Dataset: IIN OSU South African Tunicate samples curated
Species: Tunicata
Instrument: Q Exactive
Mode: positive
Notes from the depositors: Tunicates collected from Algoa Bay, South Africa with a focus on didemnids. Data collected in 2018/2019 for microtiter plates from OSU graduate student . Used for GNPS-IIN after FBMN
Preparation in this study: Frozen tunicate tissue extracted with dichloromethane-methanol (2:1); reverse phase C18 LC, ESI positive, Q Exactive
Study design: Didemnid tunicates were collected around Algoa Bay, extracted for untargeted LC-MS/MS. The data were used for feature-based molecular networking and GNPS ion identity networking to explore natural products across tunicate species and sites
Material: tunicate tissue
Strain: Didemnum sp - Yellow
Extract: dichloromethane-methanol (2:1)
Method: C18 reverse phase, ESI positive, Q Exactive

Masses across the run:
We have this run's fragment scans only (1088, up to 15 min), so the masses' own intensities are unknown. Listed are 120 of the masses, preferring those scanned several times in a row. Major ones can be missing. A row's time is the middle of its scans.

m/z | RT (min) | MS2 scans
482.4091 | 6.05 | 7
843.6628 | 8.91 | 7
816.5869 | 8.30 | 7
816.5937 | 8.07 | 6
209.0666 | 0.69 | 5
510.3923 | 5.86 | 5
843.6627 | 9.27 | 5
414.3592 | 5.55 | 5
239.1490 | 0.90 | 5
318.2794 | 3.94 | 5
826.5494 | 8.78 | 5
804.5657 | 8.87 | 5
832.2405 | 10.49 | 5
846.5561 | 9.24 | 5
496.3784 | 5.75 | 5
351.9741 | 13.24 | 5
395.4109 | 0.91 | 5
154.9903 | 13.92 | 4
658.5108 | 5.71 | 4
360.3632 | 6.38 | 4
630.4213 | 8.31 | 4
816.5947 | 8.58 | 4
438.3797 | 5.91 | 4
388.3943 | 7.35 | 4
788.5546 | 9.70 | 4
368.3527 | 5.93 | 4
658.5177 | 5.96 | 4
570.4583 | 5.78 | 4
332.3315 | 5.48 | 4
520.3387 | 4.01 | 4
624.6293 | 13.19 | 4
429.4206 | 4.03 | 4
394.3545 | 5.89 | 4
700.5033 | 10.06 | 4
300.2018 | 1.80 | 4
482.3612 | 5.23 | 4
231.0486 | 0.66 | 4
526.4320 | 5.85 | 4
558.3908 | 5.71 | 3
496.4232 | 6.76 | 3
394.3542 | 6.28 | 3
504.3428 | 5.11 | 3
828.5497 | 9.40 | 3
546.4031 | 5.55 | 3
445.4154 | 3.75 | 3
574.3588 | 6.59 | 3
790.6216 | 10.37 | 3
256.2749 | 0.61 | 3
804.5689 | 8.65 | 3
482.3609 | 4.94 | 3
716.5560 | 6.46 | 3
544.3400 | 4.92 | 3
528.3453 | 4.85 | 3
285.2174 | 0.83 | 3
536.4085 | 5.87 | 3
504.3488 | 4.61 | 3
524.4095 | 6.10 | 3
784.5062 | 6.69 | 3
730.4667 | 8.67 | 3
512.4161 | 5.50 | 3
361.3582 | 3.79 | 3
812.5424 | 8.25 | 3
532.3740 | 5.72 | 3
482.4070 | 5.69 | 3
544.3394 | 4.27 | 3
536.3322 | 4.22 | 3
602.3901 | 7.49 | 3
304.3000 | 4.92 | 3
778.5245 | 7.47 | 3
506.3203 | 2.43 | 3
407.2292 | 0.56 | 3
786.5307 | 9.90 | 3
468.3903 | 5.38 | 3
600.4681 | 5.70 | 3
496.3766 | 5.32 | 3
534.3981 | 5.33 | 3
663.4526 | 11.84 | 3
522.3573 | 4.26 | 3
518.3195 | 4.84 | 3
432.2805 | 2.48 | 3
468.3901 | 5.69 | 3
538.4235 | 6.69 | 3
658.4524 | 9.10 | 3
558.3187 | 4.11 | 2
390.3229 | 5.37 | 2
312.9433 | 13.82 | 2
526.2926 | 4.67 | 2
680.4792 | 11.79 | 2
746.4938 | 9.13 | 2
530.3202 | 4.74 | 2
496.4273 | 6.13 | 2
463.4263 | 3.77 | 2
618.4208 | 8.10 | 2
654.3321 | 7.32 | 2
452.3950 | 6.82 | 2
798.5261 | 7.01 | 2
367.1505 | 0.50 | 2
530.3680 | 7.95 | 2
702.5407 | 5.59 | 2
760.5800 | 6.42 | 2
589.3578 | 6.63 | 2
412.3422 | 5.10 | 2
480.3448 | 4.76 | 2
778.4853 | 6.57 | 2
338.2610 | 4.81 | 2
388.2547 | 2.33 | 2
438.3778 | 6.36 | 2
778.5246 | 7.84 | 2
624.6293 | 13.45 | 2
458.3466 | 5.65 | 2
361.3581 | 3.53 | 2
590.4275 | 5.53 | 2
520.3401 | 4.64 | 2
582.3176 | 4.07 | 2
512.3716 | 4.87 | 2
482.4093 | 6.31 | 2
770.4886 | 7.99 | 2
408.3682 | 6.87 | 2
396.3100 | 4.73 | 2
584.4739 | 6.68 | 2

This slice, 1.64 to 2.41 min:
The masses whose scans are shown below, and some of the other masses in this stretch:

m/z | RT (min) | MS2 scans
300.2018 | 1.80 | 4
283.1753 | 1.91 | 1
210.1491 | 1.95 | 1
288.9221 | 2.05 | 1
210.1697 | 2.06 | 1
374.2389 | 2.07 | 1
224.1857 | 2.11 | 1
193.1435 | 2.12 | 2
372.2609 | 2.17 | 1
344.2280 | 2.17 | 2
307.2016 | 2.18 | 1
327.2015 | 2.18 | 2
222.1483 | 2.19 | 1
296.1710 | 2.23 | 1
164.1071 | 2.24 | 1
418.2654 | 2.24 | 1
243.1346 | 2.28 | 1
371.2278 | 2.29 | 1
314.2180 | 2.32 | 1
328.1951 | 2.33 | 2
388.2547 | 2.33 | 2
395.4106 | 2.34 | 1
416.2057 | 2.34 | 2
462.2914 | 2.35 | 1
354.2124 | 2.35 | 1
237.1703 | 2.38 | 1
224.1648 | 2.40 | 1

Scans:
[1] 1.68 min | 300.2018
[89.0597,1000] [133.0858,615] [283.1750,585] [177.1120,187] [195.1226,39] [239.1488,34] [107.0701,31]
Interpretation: [M+NH4]+ of C12H26O7: Hexaethylene glycol, OCCOCCOCCOCCOCCOCCO. Likely class: Organooxygen compounds.
Annotated peaks:
89.0597 C4H9O2+ (piece *CCOCCO)
133.0858 C6H13O3+ (piece *CCOCCOCCO)
283.1750 C12H27O7+
Possible structures for C12H26O7 [M+NH4]+ (probability):
Hexaethylene glycol, OCCOCCOCCOCCOCCOCCO 0.95
something else 0.05

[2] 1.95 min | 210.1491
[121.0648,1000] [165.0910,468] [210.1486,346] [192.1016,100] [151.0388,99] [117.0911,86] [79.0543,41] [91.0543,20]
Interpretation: The ion is C12H20NO2+.
Annotated peaks:
79.0543 C6H7+
117.0911 C6H13O2+
121.0648 C8H9O+
165.0910 C10H13O2+
210.1486 precursor

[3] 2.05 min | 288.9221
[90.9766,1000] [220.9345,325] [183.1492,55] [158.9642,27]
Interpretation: Reads as inorganic or metal-containing ion.

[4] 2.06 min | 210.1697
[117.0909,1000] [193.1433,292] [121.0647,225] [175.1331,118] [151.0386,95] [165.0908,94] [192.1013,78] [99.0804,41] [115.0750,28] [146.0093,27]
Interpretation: C9H24NO4+; most likely C9H20O4 as [M+NH4]+. No structure assigned.
Annotated peaks:
99.0804 C6H11O+
117.0909 C6H13O2+
175.1331 C9H19O3+
193.1433 C9H21O4+

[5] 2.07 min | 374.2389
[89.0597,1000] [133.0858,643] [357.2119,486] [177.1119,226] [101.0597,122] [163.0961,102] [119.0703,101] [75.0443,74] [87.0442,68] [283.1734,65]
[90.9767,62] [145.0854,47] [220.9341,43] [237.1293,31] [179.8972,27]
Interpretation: C15H36NO9+; most likely C15H32O9 as [M+NH4]+. No structure assigned. Likely class: Glycerolipids.
Annotated peaks:
75.0443 C3H7O2+
87.0442 C4H7O2+
89.0597 C4H9O2+
101.0597 C5H9O2+
119.0703 C5H11O3+
133.0858 C6H13O3+
145.0854 C7H13O3+
163.0961 C7H15O4+
177.1119 C8H17O4+
357.2119 C15H33O9+

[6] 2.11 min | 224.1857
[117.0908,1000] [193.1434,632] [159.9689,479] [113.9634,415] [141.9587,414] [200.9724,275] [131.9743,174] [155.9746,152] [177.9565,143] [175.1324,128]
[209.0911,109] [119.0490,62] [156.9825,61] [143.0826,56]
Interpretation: C10H26NO4+; most likely C10H22O4 as [M+NH4]+. No structure assigned.

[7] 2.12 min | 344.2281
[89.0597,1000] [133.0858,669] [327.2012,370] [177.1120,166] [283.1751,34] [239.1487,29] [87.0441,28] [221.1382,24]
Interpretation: [M+NH4]+ of C14H30O8: heptaethylene glycol, OCCOCCOCCOCCOCCOCCOCCO. Likely class: Organooxygen compounds.
Annotated peaks:
89.0597 C4H9O2+ (piece *CCOCCO)
133.0858 C6H13O3+ (piece *CCOCCOCCO)
177.1120 C8H17O4+ (piece *CCOCCOCCOCCO)
327.2012 C14H31O8+
Possible structures for C14H30O8 [M+NH4]+ (probability):
heptaethylene glycol, OCCOCCOCCOCCOCCOCCOCCO 0.96
something else 0.04

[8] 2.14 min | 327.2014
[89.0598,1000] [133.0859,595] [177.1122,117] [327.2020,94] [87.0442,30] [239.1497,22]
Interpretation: Elutes with scan 7, and the two masses fit one molecule, C14H30O8, as [M+NH4]+ there and [M+H]+ here. So this ion is probably C14H31O8+.
Annotated peaks:
89.0598 C4H9O2+
133.0859 C6H13O3+
177.1122 C8H17O4+
327.2020 precursor

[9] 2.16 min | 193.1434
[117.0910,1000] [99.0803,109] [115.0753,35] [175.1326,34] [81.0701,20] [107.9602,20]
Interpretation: Elutes with scan 4, and together they fit one molecule, C9H20O4, as [M+NH4]+ there and [M+H]+ here. That would make the ion C9H21O4+.
Annotated peaks:
99.0803 C6H11O+
117.0910 C6H13O2+

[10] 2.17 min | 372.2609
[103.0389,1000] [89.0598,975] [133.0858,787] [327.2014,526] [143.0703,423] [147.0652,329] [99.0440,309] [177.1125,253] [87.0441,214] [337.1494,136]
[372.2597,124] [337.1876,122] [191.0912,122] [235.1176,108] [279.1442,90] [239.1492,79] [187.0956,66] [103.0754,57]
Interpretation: C16H38NO8+; most likely C16H34O8 as [M+NH4]+. No structure assigned.
Annotated peaks:
87.0441 C4H7O2+
89.0598 C4H9O2+
99.0440 C5H7O2+
103.0389 C4H7O3+
103.0754 C5H11O2+
133.0858 C6H13O3+
143.0703 C7H11O3+
147.0652 C6H11O4+
177.1125 C8H17O4+
187.0956 C9H15O4+
191.0912 C8H15O5+
239.1492 C10H23O6+
327.2014 C14H31O8+
372.2597 precursor
Possible structures for C16H34O8 [M+NH4]+ (probability):
CCOCCOCCOCCOCCOCCOCCOCCO 0.13
something else 0.87

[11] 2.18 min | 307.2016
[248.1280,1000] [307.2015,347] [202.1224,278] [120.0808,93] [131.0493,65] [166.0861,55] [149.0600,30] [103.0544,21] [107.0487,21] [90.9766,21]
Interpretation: C17H27N2O3+; most likely C17H27N2O3 as [M]+. No structure assigned. Likely class: Carboxylic acids and derivatives.
Annotated peaks:
120.0808 C8H10N+
131.0493 C9H7O+
166.0861 C9H12NO2+
202.1224 C13H16NO+
248.1280 C14H18NO3+
307.2015 precursor
Possible structures for C17H27N2O3 [M]+ (probability):
C[N+](C)(C)CCCCC(=O)NC(Cc1ccccc1)C(=O)O (in silico) 0.17
something else 0.83

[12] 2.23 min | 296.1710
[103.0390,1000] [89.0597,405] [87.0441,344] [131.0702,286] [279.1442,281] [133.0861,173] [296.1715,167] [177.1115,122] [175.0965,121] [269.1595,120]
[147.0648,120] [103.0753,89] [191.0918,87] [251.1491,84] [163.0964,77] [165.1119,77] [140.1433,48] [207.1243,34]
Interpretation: [M+NH4]+ of C12H22O7; best candidate, uncertain: 1,4,7,10,13,16-hexaoxacyclooctadecan-2-one, O=C1COCCOCCOCCOCCOCCO1.
Annotated peaks:
87.0441 C4H7O2+
89.0597 C4H9O2+
103.0390 C4H7O3+
103.0753 C5H11O2+
131.0702 C6H11O3+
133.0861 C6H13O3+
147.0648 C6H11O4+
163.0964 C7H15O4+
165.1119 C7H17O4+
175.0965 C8H15O4+
177.1115 C8H17O4+
191.0918 C8H15O5+
251.1491 C11H23O6+
269.1595 C11H25O7+
279.1442 C12H23O7+
296.1715 precursor
Possible structures for C12H22O7 [M+NH4]+ (probability):
1,4,7,10,13,16-hexaoxacyclooctadecan-2-one, O=C1COCCOCCOCCOCCOCCO1 0.66
something else 0.34

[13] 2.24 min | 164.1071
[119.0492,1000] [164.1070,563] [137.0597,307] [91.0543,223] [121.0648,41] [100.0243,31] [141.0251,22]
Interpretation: The ion is C10H14NO+.
Annotated peaks:
91.0543 C7H7+
119.0492 C8H7O+
121.0648 C8H9O+
164.1070 precursor
Possible structures for C10H15NO2 [M+H-H2O]+ (probability):
N,N-Dimethyldopamine, CN(C)CCc1ccc(O)c(O)c1 0.20
something else 0.80

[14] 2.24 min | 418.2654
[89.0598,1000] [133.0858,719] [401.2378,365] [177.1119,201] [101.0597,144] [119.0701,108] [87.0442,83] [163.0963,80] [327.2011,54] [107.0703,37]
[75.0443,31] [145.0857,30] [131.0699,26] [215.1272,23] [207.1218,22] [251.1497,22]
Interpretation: C17H40NO10+; most likely C17H36O10 as [M+NH4]+. No structure assigned. Likely class: Glycerolipids.
Annotated peaks:
87.0442 C4H7O2+
89.0598 C4H9O2+
101.0597 C5H9O2+
119.0701 C5H11O3+
133.0858 C6H13O3+
163.0963 C7H15O4+
177.1119 C8H17O4+
327.2011 C14H31O8+
401.2378 C17H37O10+
Possible structures for C17H36O10 [M+NH4]+ (probability):
OCCOCCOCCOCCOCCOCC(O)COCCOCCO (in silico) 0.08
OCCOCCOCCOCCOCC(O)COCCOCCOCCO (in silico) 0.07
something else 0.85

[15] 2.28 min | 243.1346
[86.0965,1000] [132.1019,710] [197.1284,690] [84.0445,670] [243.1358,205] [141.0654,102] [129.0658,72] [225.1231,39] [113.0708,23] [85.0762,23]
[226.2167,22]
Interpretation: C11H19N2O4+; most likely C11H18N2O4 as [M+H]+. No structure assigned. Likely class: Carboxylic acids and derivatives.
Annotated peaks:
84.0445 C4H6NO+
86.0965 C5H12N+
129.0658 C5H9N2O2+
132.1019 C6H14NO2+
141.0654 C6H9N2O2+
197.1284 C10H17N2O2+
243.1358 precursor
Possible structures for C11H18N2O4 [M+H]+ (probability):
3-(5-butan-2-yl-3,6-dioxopiperazin-2-yl)propanoic acid, CCC(C)C1NC(=O)C(CCC(=O)O)NC1=O 0.07
PyroglutamylIsoleucine, CCC(C)C(NC(=O)C1CCC(=O)N1)C(=O)O 0.06
Pyroglutamylleucine, CC(C)CC(NC(=O)C1CCC(=O)N1)C(=O)O 0.05
something else 0.82

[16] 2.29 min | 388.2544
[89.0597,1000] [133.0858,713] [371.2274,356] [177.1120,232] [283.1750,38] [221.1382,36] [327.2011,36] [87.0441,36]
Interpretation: [M+NH4]+ of C16H34O9: Octaethylene glycol, OCCOCCOCCOCCOCCOCCOCCOCCO.
Annotated peaks:
89.0597 C4H9O2+ (piece *CCOCCO)
133.0858 C6H13O3+ (piece *CCOCCOCCO)
177.1120 C8H17O4+ (piece *CCOCCOCCOCCO)
371.2274 C16H35O9+
Possible structures for C16H34O9 [M+NH4]+ (probability):
Octaethylene glycol, OCCOCCOCCOCCOCCOCCOCCOCCO 0.92
something else 0.08

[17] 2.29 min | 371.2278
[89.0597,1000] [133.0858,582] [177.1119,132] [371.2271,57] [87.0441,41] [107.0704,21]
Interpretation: Appears at about the same time as scan 16, and together they fit one molecule, C16H34O9, as [M+NH4]+ there and [M+H]+ here. [M+H]+ of C16H34O9: Octaethylene glycol, OCCOCCOCCOCCOCCOCCOCCOCCO. Likely class: Organooxygen compounds.
Annotated peaks:
87.0441 C4H7O2+
89.0597 C4H9O2+ (piece *CCOCCO)
133.0858 C6H13O3+ (piece *CCOCCOCCO)
177.1119 C8H17O4+ (piece *CCOCCOCCOCCO)
371.2271 precursor
Possible structures for C16H34O9 [M+H]+ (probability):
Octaethylene glycol, OCCOCCOCCOCCOCCOCCOCCOCCO 0.92
something else 0.08

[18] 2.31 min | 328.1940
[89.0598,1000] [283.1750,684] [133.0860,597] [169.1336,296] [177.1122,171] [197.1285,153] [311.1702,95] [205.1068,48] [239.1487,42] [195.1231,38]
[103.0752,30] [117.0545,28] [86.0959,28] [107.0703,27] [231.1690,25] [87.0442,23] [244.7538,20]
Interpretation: By mass alone: 169.1336 C9H17N2O+, 133.0860 C6H13O3+, 89.0598 C4H9O2+. Commonly read as 133.0860 (polyethylene glycol unit), 89.0598 (polyethylene glycol unit), though other structures fit. Formula: undetermined. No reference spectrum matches.

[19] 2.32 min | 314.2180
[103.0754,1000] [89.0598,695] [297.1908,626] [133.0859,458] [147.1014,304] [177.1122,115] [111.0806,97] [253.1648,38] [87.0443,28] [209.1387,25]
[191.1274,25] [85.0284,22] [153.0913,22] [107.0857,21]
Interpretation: Likely hexaethylene glycol monomethyl ether, COCCOCCOCCOCCOCCOCCO (C13H28O7, [M+NH4]+). Likely class: Organooxygen compounds.
Annotated peaks:
89.0598 C4H9O2+
103.0754 C5H11O2+ (piece *CCOCCOC)
111.0806 C7H11O+
133.0859 C6H13O3+
147.1014 C7H15O3+ (piece *CCOCCOCCOC)
297.1908 C13H29O7+
Possible structures for C13H28O7 [M+NH4]+ (probability):
hexaethylene glycol monomethyl ether, COCCOCCOCCOCCOCCOCCO 0.80
something else 0.20

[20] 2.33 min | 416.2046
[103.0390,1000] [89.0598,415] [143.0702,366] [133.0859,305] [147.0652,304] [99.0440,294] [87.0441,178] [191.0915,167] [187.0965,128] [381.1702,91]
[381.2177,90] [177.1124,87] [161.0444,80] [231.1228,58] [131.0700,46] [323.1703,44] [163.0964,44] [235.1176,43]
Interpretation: By mass alone: 143.0702 C7H11O3+, 133.0859 C6H13O3+, 103.0390 C4H7O3+, 99.0440 C5H7O2+, 89.0598 C4H9O2+, 87.0441 C4H7O2+. Commonly read as 133.0859 (polyethylene glycol unit), 89.0598 (polyethylene glycol unit), though other structures fit. Candidate ion formulas, none certain: C21H31NNaO6+, score 0.15. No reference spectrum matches.

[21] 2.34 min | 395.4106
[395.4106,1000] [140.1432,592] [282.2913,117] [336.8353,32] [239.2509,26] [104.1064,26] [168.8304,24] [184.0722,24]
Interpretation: Likely HALS: 61260-55-7, CC1(C)CC(NCCCCCCNC2CC(C)(C)NC(C)(C)C2)CC(C)(C)N1 (C24H50N4, [M+H]+).
Annotated peaks:
140.1432 C9H18N+ (piece *C1CC(C)(C)NC(C)(C)C1)
282.2913 C17H36N3+
395.4106 precursor
Possible structures for C24H50N4 [M+H]+ (probability):
HALS: 61260-55-7, CC1(C)CC(NCCCCCCNC2CC(C)(C)NC(C)(C)C2)CC(C)(C)N1 0.73
CC1NC(C)(C)CC(NCCCCCCNC2CC(C)(C)NC(C)C2C)C1C 0.05
something else 0.22

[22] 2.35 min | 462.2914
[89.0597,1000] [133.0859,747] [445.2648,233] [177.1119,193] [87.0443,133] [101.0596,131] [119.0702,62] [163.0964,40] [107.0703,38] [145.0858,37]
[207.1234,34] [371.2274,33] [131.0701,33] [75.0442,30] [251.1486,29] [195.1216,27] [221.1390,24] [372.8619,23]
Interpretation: C19H44NO11+; most likely C19H40O11 as [M+NH4]+. No structure assigned.
Annotated peaks:
87.0443 C4H7O2+
89.0597 C4H9O2+
101.0596 C5H9O2+
119.0702 C5H11O3+
133.0859 C6H13O3+
177.1119 C8H17O4+
445.2648 C19H41O11+
Possible structures for C19H40O11 [M+NH4]+ (probability):
OCCOCCOCCOCCOCCOCCOCCOCCOCC(O)CO (in silico) 0.08
OCCOCCOCCOCCOCCOCCOCCOCCOCCOCO 0.03
something else 0.89

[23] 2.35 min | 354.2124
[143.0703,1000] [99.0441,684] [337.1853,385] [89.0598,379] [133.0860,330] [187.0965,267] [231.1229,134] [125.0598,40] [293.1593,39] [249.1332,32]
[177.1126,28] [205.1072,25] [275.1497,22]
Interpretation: C15H32NO8+; most likely C15H28O8 as [M+NH4]+. No structure assigned.
Annotated peaks:
89.0598 C4H9O2+
99.0441 C5H7O2+
125.0598 C7H9O2+
133.0860 C6H13O3+
143.0703 C7H11O3+
187.0965 C9H15O4+
337.1853 C15H29O8+

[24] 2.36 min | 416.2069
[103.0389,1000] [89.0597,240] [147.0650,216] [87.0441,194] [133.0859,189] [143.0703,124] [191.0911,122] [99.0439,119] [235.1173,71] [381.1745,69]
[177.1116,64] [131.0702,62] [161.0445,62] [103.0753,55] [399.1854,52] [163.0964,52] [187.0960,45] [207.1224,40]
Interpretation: Candidate ion formulas, none certain: C23H30NO6+, score 0.79. Under C23H30NO6+: assigned product ions: 235.1173 C10H19O6+, 191.0911 C8H15O5+, 187.0960 C9H15O4+, 163.0964 C7H15O4+, 161.0445 C6H9O5+, 147.0650 C6H11O4+, 143.0703 C7H11O3+, 131.0702 C6H11O3+, 103.0753 C5H11O2+, 103.0389 C4H7O3+, 99.0439 C5H7O2+, 87.0441 C4H7O2+. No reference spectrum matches.

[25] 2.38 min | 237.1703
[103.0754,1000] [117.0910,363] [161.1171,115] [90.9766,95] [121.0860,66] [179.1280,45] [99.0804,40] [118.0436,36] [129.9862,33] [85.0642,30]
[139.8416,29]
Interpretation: C11H25O5+; most likely C11H24O5 as [M+H]+. No structure assigned. Likely class: Organooxygen compounds.
Annotated peaks:
103.0754 C5H11O2+
117.0910 C6H13O2+
121.0860 C5H13O3+
161.1171 C8H17O3+
179.1280 C8H19O4+
Possible structures for C11H24O5 [M+H]+ (probability):
CC(O)COC(C)COC(C)COCCO 0.29
CC(CO)OCC(C)OCC(C)OCCO (in silico) 0.06
something else 0.65

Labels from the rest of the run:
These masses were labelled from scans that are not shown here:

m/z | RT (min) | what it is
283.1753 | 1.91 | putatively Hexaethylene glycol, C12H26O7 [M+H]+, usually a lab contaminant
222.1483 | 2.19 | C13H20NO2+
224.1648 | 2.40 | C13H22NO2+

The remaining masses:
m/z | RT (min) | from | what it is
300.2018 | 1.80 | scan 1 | Hexaethylene glycol, C12H26O7 [M+NH4]+, usually a lab contaminant
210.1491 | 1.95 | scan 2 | C12H20NO2+
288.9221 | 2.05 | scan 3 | probably an inorganic or metal-containing ion
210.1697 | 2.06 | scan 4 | probably C9H20O4 [M+NH4]+
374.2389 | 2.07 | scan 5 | probably C15H32O9 [M+NH4]+
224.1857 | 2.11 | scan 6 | probably C10H22O4 [M+NH4]+
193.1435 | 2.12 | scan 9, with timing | probably [M+H]+ of the molecule that gives 210.1697 (C9H20O4)
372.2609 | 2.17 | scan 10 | probably C16H34O8 [M+NH4]+
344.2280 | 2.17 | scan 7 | heptaethylene glycol, C14H30O8 [M+NH4]+, usually a lab contaminant
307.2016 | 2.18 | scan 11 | probably C17H27N2O3 [M]+
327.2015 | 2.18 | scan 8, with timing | probably [M+H]+ of the molecule that gives 344.2280 (heptaethylene glycol), usually a lab contaminant
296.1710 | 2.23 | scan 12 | tentatively 1,4,7,10,13,16-hexaoxacyclooctadecan-2-one, C12H22O7 [M+NH4]+, usually a lab contaminant
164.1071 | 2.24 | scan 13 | C10H14NO+
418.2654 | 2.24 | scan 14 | probably C17H36O10 [M+NH4]+
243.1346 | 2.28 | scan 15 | probably C11H18N2O4 [M+H]+
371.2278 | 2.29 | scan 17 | Octaethylene glycol, C16H34O9 [M+H]+, usually a lab contaminant
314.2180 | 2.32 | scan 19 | likely hexaethylene glycol monomethyl ether, C13H28O7 [M+NH4]+, usually a lab contaminant
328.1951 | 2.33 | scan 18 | unknown
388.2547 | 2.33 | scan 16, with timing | probably [M+NH4]+ of the molecule that gives 371.2278 (Octaethylene glycol), usually a lab contaminant
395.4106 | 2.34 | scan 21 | likely HALS: 61260-55-7, C24H50N4 [M+H]+, usually a lab contaminant
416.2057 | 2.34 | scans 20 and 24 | unknown
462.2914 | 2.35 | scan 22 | probably C19H40O11 [M+NH4]+
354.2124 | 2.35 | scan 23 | probably C15H28O8 [M+NH4]+, in a PEG-type series, so probably a contaminant
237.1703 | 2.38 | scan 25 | probably C11H24O5 [M+H]+

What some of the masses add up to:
- At 2.06 min, 2 masses probably come from one molecule, C9H20O4: 210.1697 [M+NH4]+ and 193.1435 [M+H]+.
- At 2.17 min, 2 masses probably come from one molecule, heptaethylene glycol (C14H30O8), usually a lab contaminant: 344.2280 [M+NH4]+ and 327.2015 [M+H]+.
- At 2.29 min, 2 masses probably come from one molecule, Octaethylene glycol (C16H34O9), usually a lab contaminant: 371.2278 [M+H]+ and 388.2547 [M+NH4]+.